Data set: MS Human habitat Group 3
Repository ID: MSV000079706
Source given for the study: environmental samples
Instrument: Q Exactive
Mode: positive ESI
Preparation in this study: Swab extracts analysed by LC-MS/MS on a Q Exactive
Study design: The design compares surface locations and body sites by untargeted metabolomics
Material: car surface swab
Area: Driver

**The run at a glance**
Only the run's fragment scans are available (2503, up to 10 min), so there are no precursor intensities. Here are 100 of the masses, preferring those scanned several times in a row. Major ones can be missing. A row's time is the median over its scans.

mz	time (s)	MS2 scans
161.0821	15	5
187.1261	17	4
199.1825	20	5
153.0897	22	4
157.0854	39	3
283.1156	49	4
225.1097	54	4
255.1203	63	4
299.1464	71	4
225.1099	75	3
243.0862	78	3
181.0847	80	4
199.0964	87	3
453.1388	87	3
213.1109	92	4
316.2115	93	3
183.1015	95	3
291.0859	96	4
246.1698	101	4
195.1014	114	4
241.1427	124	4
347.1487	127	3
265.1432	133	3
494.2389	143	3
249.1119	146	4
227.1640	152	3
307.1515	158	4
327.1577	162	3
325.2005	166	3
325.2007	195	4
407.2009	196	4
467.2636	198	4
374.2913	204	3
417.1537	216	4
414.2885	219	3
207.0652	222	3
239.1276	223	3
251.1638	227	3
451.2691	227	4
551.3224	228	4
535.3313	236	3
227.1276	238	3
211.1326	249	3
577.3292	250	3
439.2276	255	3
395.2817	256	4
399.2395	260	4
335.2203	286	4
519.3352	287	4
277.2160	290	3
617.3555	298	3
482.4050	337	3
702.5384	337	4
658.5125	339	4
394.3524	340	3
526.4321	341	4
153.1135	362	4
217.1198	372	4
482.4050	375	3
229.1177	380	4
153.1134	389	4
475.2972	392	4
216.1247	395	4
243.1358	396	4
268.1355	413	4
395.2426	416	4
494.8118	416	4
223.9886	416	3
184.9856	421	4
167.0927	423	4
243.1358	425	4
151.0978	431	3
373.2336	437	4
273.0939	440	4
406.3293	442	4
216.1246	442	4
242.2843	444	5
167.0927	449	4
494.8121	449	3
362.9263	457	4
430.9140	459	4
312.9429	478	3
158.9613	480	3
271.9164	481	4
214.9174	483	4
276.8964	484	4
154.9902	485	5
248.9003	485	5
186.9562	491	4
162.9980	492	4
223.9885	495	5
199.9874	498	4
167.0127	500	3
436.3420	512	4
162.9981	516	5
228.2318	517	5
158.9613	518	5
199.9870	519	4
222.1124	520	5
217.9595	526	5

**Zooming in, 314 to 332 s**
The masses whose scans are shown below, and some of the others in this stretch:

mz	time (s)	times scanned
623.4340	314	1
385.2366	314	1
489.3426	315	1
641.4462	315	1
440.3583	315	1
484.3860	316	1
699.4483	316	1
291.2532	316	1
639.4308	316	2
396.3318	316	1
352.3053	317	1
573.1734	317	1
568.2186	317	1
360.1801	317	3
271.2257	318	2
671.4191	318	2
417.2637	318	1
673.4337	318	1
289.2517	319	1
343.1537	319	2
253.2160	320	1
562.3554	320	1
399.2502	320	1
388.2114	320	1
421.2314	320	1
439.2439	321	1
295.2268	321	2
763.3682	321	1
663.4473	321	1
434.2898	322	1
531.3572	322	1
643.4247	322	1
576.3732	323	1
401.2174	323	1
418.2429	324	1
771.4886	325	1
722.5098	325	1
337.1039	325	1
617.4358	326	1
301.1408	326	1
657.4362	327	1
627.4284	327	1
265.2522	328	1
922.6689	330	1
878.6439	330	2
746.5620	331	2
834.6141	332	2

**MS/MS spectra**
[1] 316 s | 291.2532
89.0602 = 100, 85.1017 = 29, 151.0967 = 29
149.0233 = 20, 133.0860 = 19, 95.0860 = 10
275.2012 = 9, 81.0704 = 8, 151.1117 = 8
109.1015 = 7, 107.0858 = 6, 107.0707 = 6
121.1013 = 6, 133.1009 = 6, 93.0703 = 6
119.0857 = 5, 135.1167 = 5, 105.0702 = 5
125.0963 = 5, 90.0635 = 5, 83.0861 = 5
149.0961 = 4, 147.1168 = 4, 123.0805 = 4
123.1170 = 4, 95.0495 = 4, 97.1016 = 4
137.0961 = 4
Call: Ion C16H35O4+, likely [M+H]+ of C16H34O4; structure open. Class: Organooxygen compounds. A better scan would help confirm this.
Possible structures for C16H34O4 [M+H]+ (probability): 2-[2-(2-decoxyethoxy)ethoxy]ethanol, CCCCCCCCCCOCCOCCOCCO 0.20; 2-[2-(2-decan-2-yloxyethoxy)ethoxy]ethanol, CCCCCCCCC(C)OCCOCCOCCO 0.03; not listed 0.77
Peak assignments: 151.1117 = C10H15O+; 151.0967 = C6H15O4+; 147.1168 = C11H15+; 135.1167 = C10H15+; 123.1170 = C9H15+; 119.0857 = C9H11+; 109.1015 = C8H13+; 107.0858 = C8H11+; 107.0707 = C4H11O3+; 105.0702 = C8H9+; 95.0860 = C7H11+; 93.0703 = C7H9+; 85.1017 = C6H13+; 83.0861 = C6H11+; 81.0704 = C6H9+

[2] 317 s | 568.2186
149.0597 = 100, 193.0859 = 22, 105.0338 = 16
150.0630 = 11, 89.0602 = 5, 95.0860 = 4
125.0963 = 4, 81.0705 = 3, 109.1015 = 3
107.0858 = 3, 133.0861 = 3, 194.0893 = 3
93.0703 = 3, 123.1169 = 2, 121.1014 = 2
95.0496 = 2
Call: Ion C30H34NO10+, likely [M+NH4]+ of C30H30O10; structure open.
Possible structures for C30H30O10 [M+NH4]+ (probability): O=C(OCCOCCOC(=O)c1ccccc1C(=O)OCCOCCOC(=O)c1ccccc1)c1ccccc1 (in silico) 0.18; not listed 0.82
Peak assignments: 193.0859 = C11H13O3+; 149.0597 = C9H9O2+; 105.0338 = C7H5O+; 89.0602 = C4H9O2+

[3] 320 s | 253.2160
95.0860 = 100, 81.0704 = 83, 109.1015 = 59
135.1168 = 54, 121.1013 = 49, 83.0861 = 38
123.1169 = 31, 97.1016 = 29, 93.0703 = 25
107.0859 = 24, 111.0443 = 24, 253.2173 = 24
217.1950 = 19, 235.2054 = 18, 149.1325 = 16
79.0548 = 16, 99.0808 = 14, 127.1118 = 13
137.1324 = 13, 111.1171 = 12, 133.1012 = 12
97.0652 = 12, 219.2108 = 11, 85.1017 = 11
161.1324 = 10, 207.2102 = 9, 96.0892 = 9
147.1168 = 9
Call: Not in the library, but it fragments like FA 20:2 offset by -56.0626 = -C4H8. Formula C16H28O2, [M+H]+. Probably C4H8 fewer (shorter chain); the site is not known. The scaffold is a hypothesis.
Peak assignments: 253.2173 = C16H29O2+ precursor; 235.2054 = C16H27O+; 217.1950 = C16H25+; 149.1325 = C11H17+; 137.1324 = C10H17+; 135.1168 = C10H15+; 123.1169 = C9H15+; 111.1171 = C8H15+; 109.1015 = C8H13+; 107.0859 = C8H11+; 99.0808 = C6H11O+; 97.1016 = C7H13+; 97.0652 = C6H9O+; 95.0860 = C7H11+; 93.0703 = C7H9+; 85.1017 = C6H13+; 83.0861 = C6H11+; 81.0704 = C6H9+; 79.0548 = C6H7+

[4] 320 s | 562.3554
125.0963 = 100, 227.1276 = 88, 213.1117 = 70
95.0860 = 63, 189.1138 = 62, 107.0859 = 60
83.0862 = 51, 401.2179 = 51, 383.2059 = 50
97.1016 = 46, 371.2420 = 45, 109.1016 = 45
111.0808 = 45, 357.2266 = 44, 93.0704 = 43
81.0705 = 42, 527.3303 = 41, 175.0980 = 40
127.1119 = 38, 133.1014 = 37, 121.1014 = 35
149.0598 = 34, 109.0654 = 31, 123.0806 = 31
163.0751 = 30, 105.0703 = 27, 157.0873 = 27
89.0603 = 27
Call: Ion formula probably C28H52NO10+.
Peak assignments: 401.2179 = C20H33O8+; 371.2420 = C20H35O6+; 357.2266 = C19H33O6+; 227.1276 = C12H19O4+; 213.1117 = C11H17O4+; 163.0751 = C10H11O2+; 149.0598 = C9H9O2+; 127.1119 = C8H15O+; 111.0808 = C7H11O+; 109.1016 = C8H13+; 109.0654 = C7H9O+; 107.0859 = C8H11+; 105.0703 = C8H9+; 97.1016 = C7H13+; 95.0860 = C7H11+; 93.0704 = C7H9+; 89.0603 = C4H9O2+; 83.0862 = C6H11+; 81.0705 = C6H9+

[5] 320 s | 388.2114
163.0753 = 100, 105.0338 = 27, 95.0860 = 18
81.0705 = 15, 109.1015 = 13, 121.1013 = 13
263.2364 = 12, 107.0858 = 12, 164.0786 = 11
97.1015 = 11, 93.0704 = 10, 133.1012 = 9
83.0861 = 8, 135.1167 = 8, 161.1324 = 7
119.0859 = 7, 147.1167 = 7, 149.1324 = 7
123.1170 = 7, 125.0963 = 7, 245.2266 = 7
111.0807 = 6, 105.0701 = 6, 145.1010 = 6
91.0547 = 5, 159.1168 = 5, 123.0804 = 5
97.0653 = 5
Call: Composition C22H30NO5+; not identified further.
Peak assignments: 163.0753 = C10H11O2+; 161.1324 = C12H17+; 159.1168 = C12H15+; 149.1324 = C11H17+; 147.1167 = C11H15+; 145.1010 = C11H13+; 135.1167 = C10H15+; 123.1170 = C9H15+; 119.0859 = C9H11+; 111.0807 = C7H11O+; 109.1015 = C8H13+; 107.0858 = C8H11+; 105.0701 = C8H9+; 105.0338 = C7H5O+; 97.1015 = C7H13+; 97.0653 = C6H9O+; 95.0860 = C7H11+; 93.0704 = C7H9+; 91.0547 = C7H7+; 83.0861 = C6H11+; 81.0705 = C6H9+

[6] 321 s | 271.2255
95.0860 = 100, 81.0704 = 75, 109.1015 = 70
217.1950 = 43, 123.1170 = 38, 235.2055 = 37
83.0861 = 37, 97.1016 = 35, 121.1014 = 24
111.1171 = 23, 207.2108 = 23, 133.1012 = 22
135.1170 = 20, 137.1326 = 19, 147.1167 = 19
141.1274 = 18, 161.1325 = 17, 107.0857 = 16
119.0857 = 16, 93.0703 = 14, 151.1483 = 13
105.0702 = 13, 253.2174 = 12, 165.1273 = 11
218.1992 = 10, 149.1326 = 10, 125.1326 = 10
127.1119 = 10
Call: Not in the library, but it fragments like 8-hydroxy-8-(3-octyloxiran-2-yl)octanoic acid (CCCCCCCCC1OC1C(O)CCCCCCC(=O)O) offset by -44.0262 = -C2H4O. That gives C16H30O3 ([M+H]+). Treat the relationship as a lead only.
Peak assignments: 235.2055 = C16H27O+; 217.1950 = C16H25+; 207.2108 = C15H27+; 149.1326 = C11H17+; 147.1167 = C11H15+; 141.1274 = C9H17O+; 137.1326 = C10H17+; 135.1170 = C10H15+; 123.1170 = C9H15+; 119.0857 = C9H11+; 111.1171 = C8H15+; 109.1015 = C8H13+; 107.0857 = C8H11+; 105.0702 = C8H9+; 97.1016 = C7H13+; 95.0860 = C7H11+; 93.0703 = C7H9+; 83.0861 = C6H11+; 81.0704 = C6H9+

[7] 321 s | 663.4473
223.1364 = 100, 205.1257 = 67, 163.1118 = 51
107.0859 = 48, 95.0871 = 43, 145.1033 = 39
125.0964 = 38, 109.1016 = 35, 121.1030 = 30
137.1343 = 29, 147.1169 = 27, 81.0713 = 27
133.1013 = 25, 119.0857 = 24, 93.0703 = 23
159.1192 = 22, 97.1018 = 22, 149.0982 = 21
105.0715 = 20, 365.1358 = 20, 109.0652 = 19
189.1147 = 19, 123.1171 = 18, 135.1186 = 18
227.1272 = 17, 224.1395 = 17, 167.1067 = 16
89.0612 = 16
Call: Low-mass fragments fit 163.1118 C11H15O+, 147.1169 C11H15+, 123.1171 C9H15+, 119.0857 C9H11+, 109.1016 C8H13+, 109.0652 C7H9O+, 107.0859 C8H11+, 97.1018 C7H13+, 93.0703 C7H9+. Formula: undetermined. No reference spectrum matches.

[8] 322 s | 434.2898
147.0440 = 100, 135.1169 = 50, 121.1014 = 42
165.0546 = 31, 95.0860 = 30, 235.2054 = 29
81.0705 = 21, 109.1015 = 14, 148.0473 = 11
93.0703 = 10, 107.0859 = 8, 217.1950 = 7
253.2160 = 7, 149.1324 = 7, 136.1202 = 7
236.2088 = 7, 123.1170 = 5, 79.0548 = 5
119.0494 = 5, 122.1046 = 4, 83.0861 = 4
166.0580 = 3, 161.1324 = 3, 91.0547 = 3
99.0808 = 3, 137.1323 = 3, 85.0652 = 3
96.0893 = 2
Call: Ion C25H40NO5+, likely [M+NH4]+ of C25H36O5; structure open.
Peak assignments: 253.2160 = C16H29O2+; 235.2054 = C16H27O+; 217.1950 = C16H25+; 165.0546 = C9H9O3+; 149.1324 = C11H17+; 147.0440 = C9H7O2+; 135.1169 = C10H15+; 123.1170 = C9H15+; 119.0494 = C8H7O+; 109.1015 = C8H13+; 107.0859 = C8H11+; 95.0860 = C7H11+; 93.0703 = C7H9+; 81.0705 = C6H9+; 79.0548 = C6H7+

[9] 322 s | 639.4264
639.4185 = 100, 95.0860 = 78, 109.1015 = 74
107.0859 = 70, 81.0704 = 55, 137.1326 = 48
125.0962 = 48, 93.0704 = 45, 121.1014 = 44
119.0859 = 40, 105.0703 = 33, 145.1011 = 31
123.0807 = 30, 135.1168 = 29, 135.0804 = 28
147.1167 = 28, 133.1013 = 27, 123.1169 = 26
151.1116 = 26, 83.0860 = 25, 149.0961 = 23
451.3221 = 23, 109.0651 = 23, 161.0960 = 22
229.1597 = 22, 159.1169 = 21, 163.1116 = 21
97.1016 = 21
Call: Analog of carbenoxolone (CC1(C(=O)O)CCC2(C)CCC3(C)C(=CC(=O)C4C5(C)CCC(OC(=O)CCC(=O)O)C(C)(C)C5CCC43C)C2C1); mass difference +68.0626, +C5H8. Likely C39H58O7, observed as [M+H]+. Treat the relationship as a lead only.
Peak assignments: 229.1597 = C16H21O+; 163.1116 = C11H15O+; 161.0960 = C11H13O+; 159.1169 = C12H15+; 151.1116 = C10H15O+; 147.1167 = C11H15+; 145.1011 = C11H13+; 137.1326 = C10H17+; 135.1168 = C10H15+; 123.1169 = C9H15+; 119.0859 = C9H11+; 109.1015 = C8H13+; 109.0651 = C7H9O+; 107.0859 = C8H11+; 105.0703 = C8H9+; 95.0860 = C7H11+; 93.0704 = C7H9+; 83.0860 = C6H11+; 81.0704 = C6H9+

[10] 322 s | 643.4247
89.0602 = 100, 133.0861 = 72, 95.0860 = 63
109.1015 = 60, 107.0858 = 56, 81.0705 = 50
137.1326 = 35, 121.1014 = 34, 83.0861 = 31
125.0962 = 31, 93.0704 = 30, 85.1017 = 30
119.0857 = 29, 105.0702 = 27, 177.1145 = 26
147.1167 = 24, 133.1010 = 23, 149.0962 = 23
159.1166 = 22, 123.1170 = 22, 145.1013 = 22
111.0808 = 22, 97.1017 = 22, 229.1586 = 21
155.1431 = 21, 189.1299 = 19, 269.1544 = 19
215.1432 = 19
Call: Ranked ion formulas (unconfirmed): C31H63O13+ 0.68. The first would be C31H62O13 as [M+H]+. Assuming C31H63O13+: fragments: 269.1544 C18H21O2+, 229.1586 C16H21O+, 215.1432 C15H19O+, 159.1166 C12H15+, 155.1431 C10H19O+, 147.1167 C11H15+, 145.1013 C11H13+, 137.1326 C10H17+, 123.1170 C9H15+, 119.0857 C9H11+, 111.0808 C7H11O+, 109.1015 C8H13+, 107.0858 C8H11+, 105.0702 C8H9+, 97.1017 C7H13+, 95.0860 C7H11+, 93.0704 C7H9+, 89.0602 C4H9O2+, 85.1017 C6H13+, 83.0861 C6H11+, 81.0705 C6H9+. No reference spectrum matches.

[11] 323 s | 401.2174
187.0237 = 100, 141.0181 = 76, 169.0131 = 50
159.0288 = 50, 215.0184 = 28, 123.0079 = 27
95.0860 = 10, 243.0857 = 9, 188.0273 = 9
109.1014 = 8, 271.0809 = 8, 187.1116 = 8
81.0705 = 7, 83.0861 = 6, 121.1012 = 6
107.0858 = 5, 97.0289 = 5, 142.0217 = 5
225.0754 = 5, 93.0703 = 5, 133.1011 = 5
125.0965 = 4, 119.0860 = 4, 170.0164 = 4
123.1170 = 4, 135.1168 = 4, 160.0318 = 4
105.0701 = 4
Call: Ion C20H33O8+, likely [M+H]+ of C20H32O8; structure open. Class: Carboxylic acids and derivatives.
Peak assignments: 271.0809 = C12H15O7+; 243.0857 = C11H15O6+; 225.0754 = C11H13O5+; 215.0184 = C8H7O7+; 187.1116 = C13H15O+; 187.0237 = C7H7O6+; 169.0131 = C7H5O5+; 159.0288 = C6H7O5+; 141.0181 = C6H5O4+; 119.0860 = C9H11+; 109.1014 = C8H13+; 107.0858 = C8H11+; 97.0289 = C5H5O2+; 95.0860 = C7H11+; 93.0703 = C7H9+; 83.0861 = C6H11+; 81.0705 = C6H9+

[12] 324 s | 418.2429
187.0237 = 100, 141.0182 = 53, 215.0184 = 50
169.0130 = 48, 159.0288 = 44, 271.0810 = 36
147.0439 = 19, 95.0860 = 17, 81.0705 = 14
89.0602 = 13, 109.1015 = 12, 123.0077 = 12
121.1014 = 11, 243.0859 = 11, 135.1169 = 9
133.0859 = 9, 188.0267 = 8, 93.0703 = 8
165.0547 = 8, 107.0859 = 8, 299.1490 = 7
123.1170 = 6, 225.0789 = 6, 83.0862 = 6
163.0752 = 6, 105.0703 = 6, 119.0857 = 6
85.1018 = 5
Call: Appears at about the same time as scan 11, and the two masses fit one molecule, C20H32O8, as [M+H]+ there and [M+NH4]+ here. So this ion is probably C20H36NO8+.
Peak assignments: 299.1490 = C15H23O6+; 243.0859 = C11H15O6+; 215.0184 = C8H7O7+; 187.0237 = C7H7O6+; 169.0130 = C7H5O5+; 165.0547 = C9H9O3+; 163.0752 = C10H11O2+; 159.0288 = C6H7O5+; 147.0439 = C9H7O2+; 141.0182 = C6H5O4+; 135.1169 = C10H15+; 123.1170 = C9H15+; 119.0857 = C9H11+; 109.1015 = C8H13+; 107.0859 = C8H11+; 105.0703 = C8H9+; 95.0860 = C7H11+; 93.0703 = C7H9+; 89.0602 = C4H9O2+; 85.1018 = C6H13+; 83.0862 = C6H11+; 81.0705 = C6H9+

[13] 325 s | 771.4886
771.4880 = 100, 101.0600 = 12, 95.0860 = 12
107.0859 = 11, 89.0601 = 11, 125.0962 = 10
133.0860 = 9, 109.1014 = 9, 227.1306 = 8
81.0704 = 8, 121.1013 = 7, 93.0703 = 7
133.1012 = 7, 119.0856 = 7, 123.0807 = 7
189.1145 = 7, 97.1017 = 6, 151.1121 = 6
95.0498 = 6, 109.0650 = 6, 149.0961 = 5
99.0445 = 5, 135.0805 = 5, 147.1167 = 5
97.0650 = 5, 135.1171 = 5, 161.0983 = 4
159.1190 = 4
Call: Ion formula probably C39H72NaO13+. This ion alone may not settle the call.
Peak assignments: 771.4880 = C39H72NaO13+ precursor; 151.1121 = C10H15O+; 147.1167 = C11H15+; 135.1171 = C10H15+; 119.0856 = C9H11+; 109.1014 = C8H13+; 109.0650 = C7H9O+; 107.0859 = C8H11+; 101.0600 = C5H9O2+; 99.0445 = C5H7O2+; 97.1017 = C7H13+; 97.0650 = C6H9O+; 95.0860 = C7H11+; 95.0498 = C6H7O+; 93.0703 = C7H9+; 89.0601 = C4H9O2+; 81.0704 = C6H9+

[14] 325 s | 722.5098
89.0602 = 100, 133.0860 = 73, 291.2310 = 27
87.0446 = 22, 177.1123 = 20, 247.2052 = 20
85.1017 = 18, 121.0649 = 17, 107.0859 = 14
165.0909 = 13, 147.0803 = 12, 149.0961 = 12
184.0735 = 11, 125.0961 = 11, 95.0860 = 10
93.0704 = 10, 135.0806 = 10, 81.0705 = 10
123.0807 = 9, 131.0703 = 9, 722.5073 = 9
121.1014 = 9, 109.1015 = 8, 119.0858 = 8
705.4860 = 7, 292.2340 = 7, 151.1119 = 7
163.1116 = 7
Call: Low-mass fragments fit 151.1119 C10H15O+, 131.0703 C6H11O3+, 121.0649 C8H9O+, 119.0858 C9H11+, 109.1015 C8H13+, 107.0859 C8H11+, 95.0860 C7H11+, 93.0704 C7H9+, 89.0602 C4H9O2+, 87.0446 C4H7O2+, 85.1017 C6H13+, 81.0705 C6H9+. Formula: undetermined. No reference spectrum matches.

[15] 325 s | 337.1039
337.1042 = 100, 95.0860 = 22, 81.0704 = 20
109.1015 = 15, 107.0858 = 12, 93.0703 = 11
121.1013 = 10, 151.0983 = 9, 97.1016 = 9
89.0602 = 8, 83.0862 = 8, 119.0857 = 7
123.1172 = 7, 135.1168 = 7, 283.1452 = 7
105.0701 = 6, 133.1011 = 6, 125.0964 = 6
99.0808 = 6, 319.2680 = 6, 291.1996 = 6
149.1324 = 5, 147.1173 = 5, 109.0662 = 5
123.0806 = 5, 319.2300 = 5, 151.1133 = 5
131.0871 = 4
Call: Ion C18H18NaO5+, likely [M+Na]+ of C18H18O5; structure open.
Peak assignments: 337.1042 = C18H18NaO5+ precursor; 147.1173 = C11H15+; 135.1168 = C10H15+; 119.0857 = C9H11+; 109.1015 = C8H13+; 107.0858 = C8H11+; 105.0701 = C8H9+; 99.0808 = C6H11O+; 97.1016 = C7H13+; 95.0860 = C7H11+; 93.0703 = C7H9+; 83.0862 = C6H11+; 81.0704 = C6H9+

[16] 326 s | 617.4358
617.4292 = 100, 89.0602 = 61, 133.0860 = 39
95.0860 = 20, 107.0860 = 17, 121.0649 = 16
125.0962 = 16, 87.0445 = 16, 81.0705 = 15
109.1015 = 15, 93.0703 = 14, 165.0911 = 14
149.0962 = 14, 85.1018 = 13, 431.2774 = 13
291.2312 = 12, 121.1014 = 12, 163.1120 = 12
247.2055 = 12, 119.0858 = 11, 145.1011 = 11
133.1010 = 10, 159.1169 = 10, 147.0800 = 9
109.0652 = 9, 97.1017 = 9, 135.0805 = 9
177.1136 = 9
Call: Low-mass fragments fit 163.1120 C11H15O+, 159.1169 C12H15+, 145.1011 C11H13+, 121.0649 C8H9O+, 119.0858 C9H11+, 109.1015 C8H13+, 109.0652 C7H9O+, 107.0860 C8H11+, 97.1017 C7H13+, 95.0860 C7H11+, 93.0703 C7H9+, 89.0602 C4H9O2+, 87.0445 C4H7O2+, 85.1018 C6H13+, 81.0705 C6H9+. Ranked ion formulas (unconfirmed): C32H61N2O9+ 0.08. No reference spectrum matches.

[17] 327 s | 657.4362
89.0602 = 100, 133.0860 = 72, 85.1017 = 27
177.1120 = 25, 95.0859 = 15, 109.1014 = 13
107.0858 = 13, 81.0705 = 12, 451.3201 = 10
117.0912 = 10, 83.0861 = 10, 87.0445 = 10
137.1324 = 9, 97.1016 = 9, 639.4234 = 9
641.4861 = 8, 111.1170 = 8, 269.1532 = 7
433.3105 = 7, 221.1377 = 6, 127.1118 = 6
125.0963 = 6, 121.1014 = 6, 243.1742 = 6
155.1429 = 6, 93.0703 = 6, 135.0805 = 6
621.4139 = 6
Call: Formula only (level 4): C39H60O8, [M+H]+.
Peak assignments: 621.4139 = C39H57O6+; 451.3201 = C30H43O3+; 433.3105 = C30H41O2+; 269.1532 = C18H21O2+; 243.1742 = C17H23O+; 155.1429 = C10H19O+; 137.1324 = C10H17+; 127.1118 = C8H15O+; 117.0912 = C6H13O2+; 111.1170 = C8H15+; 109.1014 = C8H13+; 107.0858 = C8H11+; 97.1016 = C7H13+; 95.0859 = C7H11+; 93.0703 = C7H9+; 87.0445 = C4H7O2+; 85.1017 = C6H13+; 83.0861 = C6H11+; 81.0705 = C6H9+

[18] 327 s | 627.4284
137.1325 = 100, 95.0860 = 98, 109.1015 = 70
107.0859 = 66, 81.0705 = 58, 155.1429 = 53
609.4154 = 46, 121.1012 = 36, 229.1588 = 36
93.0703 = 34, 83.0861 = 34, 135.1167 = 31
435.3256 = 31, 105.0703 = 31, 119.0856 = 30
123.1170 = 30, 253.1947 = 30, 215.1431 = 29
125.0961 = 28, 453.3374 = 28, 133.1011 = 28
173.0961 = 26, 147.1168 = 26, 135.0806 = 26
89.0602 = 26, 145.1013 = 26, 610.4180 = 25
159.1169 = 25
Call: Ion formula probably C38H59O7+.
Peak assignments: 609.4154 = C38H57O6+; 453.3374 = C30H45O3+; 435.3256 = C30H43O2+; 253.1947 = C19H25+; 229.1588 = C16H21O+; 215.1431 = C15H19O+; 173.0961 = C12H13O+; 159.1169 = C12H15+; 155.1429 = C10H19O+; 147.1168 = C11H15+; 145.1013 = C11H13+; 137.1325 = C10H17+; 135.1167 = C10H15+; 123.1170 = C9H15+; 119.0856 = C9H11+; 109.1015 = C8H13+; 107.0859 = C8H11+; 105.0703 = C8H9+; 95.0860 = C7H11+; 93.0703 = C7H9+; 83.0861 = C6H11+; 81.0705 = C6H9+

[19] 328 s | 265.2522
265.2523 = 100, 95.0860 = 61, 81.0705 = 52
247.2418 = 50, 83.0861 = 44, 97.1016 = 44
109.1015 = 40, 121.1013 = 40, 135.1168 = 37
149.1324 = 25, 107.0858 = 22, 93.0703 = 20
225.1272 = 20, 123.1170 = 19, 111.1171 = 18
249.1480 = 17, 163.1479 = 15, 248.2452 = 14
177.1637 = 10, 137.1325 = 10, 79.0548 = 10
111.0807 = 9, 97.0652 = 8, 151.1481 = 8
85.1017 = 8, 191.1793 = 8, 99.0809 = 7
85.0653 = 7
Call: Composition C18H33O+; not identified further. Class: Fatty Acyls.
Peak assignments: 265.2523 = C18H33O+ precursor; 247.2418 = C18H31+; 191.1793 = C14H23+; 177.1637 = C13H21+; 163.1479 = C12H19+; 151.1481 = C11H19+; 149.1324 = C11H17+; 137.1325 = C10H17+; 135.1168 = C10H15+; 123.1170 = C9H15+; 111.1171 = C8H15+; 111.0807 = C7H11O+; 109.1015 = C8H13+; 107.0858 = C8H11+; 99.0809 = C6H11O+; 97.1016 = C7H13+; 97.0652 = C6H9O+; 95.0860 = C7H11+; 93.0703 = C7H9+; 85.1017 = C6H13+; 85.0653 = C5H9O+; 83.0861 = C6H11+; 81.0705 = C6H9+; 79.0548 = C6H7+

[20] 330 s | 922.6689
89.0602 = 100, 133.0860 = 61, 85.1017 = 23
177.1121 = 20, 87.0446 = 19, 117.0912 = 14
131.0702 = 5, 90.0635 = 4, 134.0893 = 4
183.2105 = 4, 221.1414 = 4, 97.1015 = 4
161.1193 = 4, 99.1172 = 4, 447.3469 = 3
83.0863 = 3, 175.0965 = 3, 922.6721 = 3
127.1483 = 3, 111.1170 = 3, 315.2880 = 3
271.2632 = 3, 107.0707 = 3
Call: Ion C45H96NO17+, likely [M+NH4]+ of C45H92O17; structure open. Class: Organooxygen compounds.
Possible structures for C45H92O17 [M+NH4]+ (probability): CCCCCCCCCCOCC(C)OCC(C)OCC(C)OCCOCCOCCOCCOCCOCCOCCOCCOCCOCCOCCOCCOCCO (in silico) 0.17; not listed 0.83
Peak assignments: 922.6721 = C45H96NO17+ precursor; 177.1121 = C8H17O4+; 131.0702 = C6H11O3+; 117.0912 = C6H13O2+; 89.0602 = C4H9O2+; 87.0446 = C4H7O2+; 85.1017 = C6H13+

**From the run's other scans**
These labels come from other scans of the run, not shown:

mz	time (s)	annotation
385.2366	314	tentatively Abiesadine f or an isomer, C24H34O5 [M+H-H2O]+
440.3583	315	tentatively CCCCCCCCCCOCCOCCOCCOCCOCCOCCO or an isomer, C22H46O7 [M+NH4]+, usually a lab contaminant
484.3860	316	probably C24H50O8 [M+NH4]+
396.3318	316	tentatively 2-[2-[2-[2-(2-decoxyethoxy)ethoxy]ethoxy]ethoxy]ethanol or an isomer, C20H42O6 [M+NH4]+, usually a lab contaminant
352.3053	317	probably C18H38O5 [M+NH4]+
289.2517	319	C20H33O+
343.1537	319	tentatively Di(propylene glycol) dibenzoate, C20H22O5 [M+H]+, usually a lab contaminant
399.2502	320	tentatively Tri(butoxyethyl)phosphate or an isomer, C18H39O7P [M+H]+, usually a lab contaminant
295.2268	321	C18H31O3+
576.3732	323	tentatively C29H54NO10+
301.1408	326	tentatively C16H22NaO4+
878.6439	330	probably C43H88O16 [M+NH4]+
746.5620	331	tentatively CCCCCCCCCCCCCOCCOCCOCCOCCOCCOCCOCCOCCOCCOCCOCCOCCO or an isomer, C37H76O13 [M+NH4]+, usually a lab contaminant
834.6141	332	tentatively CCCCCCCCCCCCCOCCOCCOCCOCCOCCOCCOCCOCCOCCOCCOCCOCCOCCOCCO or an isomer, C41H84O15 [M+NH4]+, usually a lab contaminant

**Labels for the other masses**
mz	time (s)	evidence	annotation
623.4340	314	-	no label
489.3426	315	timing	probably [M+Na]+ of the molecule that gives 484.3860 (C24H50O8)
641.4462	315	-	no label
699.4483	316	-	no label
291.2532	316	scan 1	probably C16H34O4 [M+H]+
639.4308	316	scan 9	probably C39H58O7 [M+H]+
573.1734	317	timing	probably [M+Na]+ of the molecule that gives 568.2186 (C30H30O10)
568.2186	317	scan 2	probably C30H30O10 [M+NH4]+
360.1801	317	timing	probably [M+NH4]+ of the molecule that gives 343.1537 (tentatively Di(propylene glycol) dibenzoate), usually a lab contaminant
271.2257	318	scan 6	probably C16H30O3 [M+H]+
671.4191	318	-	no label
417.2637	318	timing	probably [M+H]+ of the molecule that gives 434.2898 (C25H36O5)
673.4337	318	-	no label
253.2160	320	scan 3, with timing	probably [M+H-H2O]+ of the molecule that gives 271.2257 (C16H30O3)
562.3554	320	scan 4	tentatively C28H52NO10+
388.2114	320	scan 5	C22H30NO5+
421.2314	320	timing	probably [M+Na]+ of the molecule that gives 399.2502 (tentatively Tri(butoxyethyl)phosphate or an isomer), usually a lab contaminant
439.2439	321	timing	probably [M+Na]+ of the molecule that gives 434.2898 (C25H36O5)
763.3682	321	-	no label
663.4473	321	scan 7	no label
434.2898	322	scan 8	probably C25H36O5 [M+NH4]+
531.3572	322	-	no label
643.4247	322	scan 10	no label
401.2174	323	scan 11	probably C20H32O8 [M+H]+
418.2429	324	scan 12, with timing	probably [M+NH4]+ of the molecule that gives 401.2174 (C20H32O8)
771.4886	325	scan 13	tentatively C39H72NaO13+
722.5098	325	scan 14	no label
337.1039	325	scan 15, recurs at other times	probably C18H18O5 [M+Na]+ (perhaps background, or a peak's tail)
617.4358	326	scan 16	no label
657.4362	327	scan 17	probably C39H60O8 [M+H]+
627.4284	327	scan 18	tentatively C38H59O7+
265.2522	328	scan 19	C18H33O+
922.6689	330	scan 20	probably C45H92O17 [M+NH4]+

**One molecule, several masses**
- At 316 s, 2 masses probably come from one molecule, C24H50O8: 484.3860 [M+NH4]+ and 489.3426 [M+Na]+.
- At 317 s, 2 masses probably come from one molecule, C30H30O10: 568.2186 [M+NH4]+ and 573.1734 [M+Na]+.
- At 318 s, 2 masses probably come from one molecule, C16H30O3: 271.2257 [M+H]+ and 253.2160 [M+H-H2O]+.
- At 319 s, 2 masses probably come from one molecule, tentatively Di(propylene glycol) dibenzoate (C20H22O5), usually a lab contaminant: 343.1537 [M+H]+ and 360.1801 [M+NH4]+.
- At 320 s, 2 masses probably come from one molecule, tentatively Tri(butoxyethyl)phosphate or an isomer (C18H39O7P), usually a lab contaminant: 399.2502 [M+H]+ and 421.2314 [M+Na]+.
- At 322 s, 3 masses probably come from one molecule, C25H36O5: 434.2898 [M+NH4]+, 417.2637 [M+H]+ and 439.2439 [M+Na]+.
- At 323 s, 2 masses probably come from one molecule, C20H32O8: 401.2174 [M+H]+ and 418.2429 [M+NH4]+.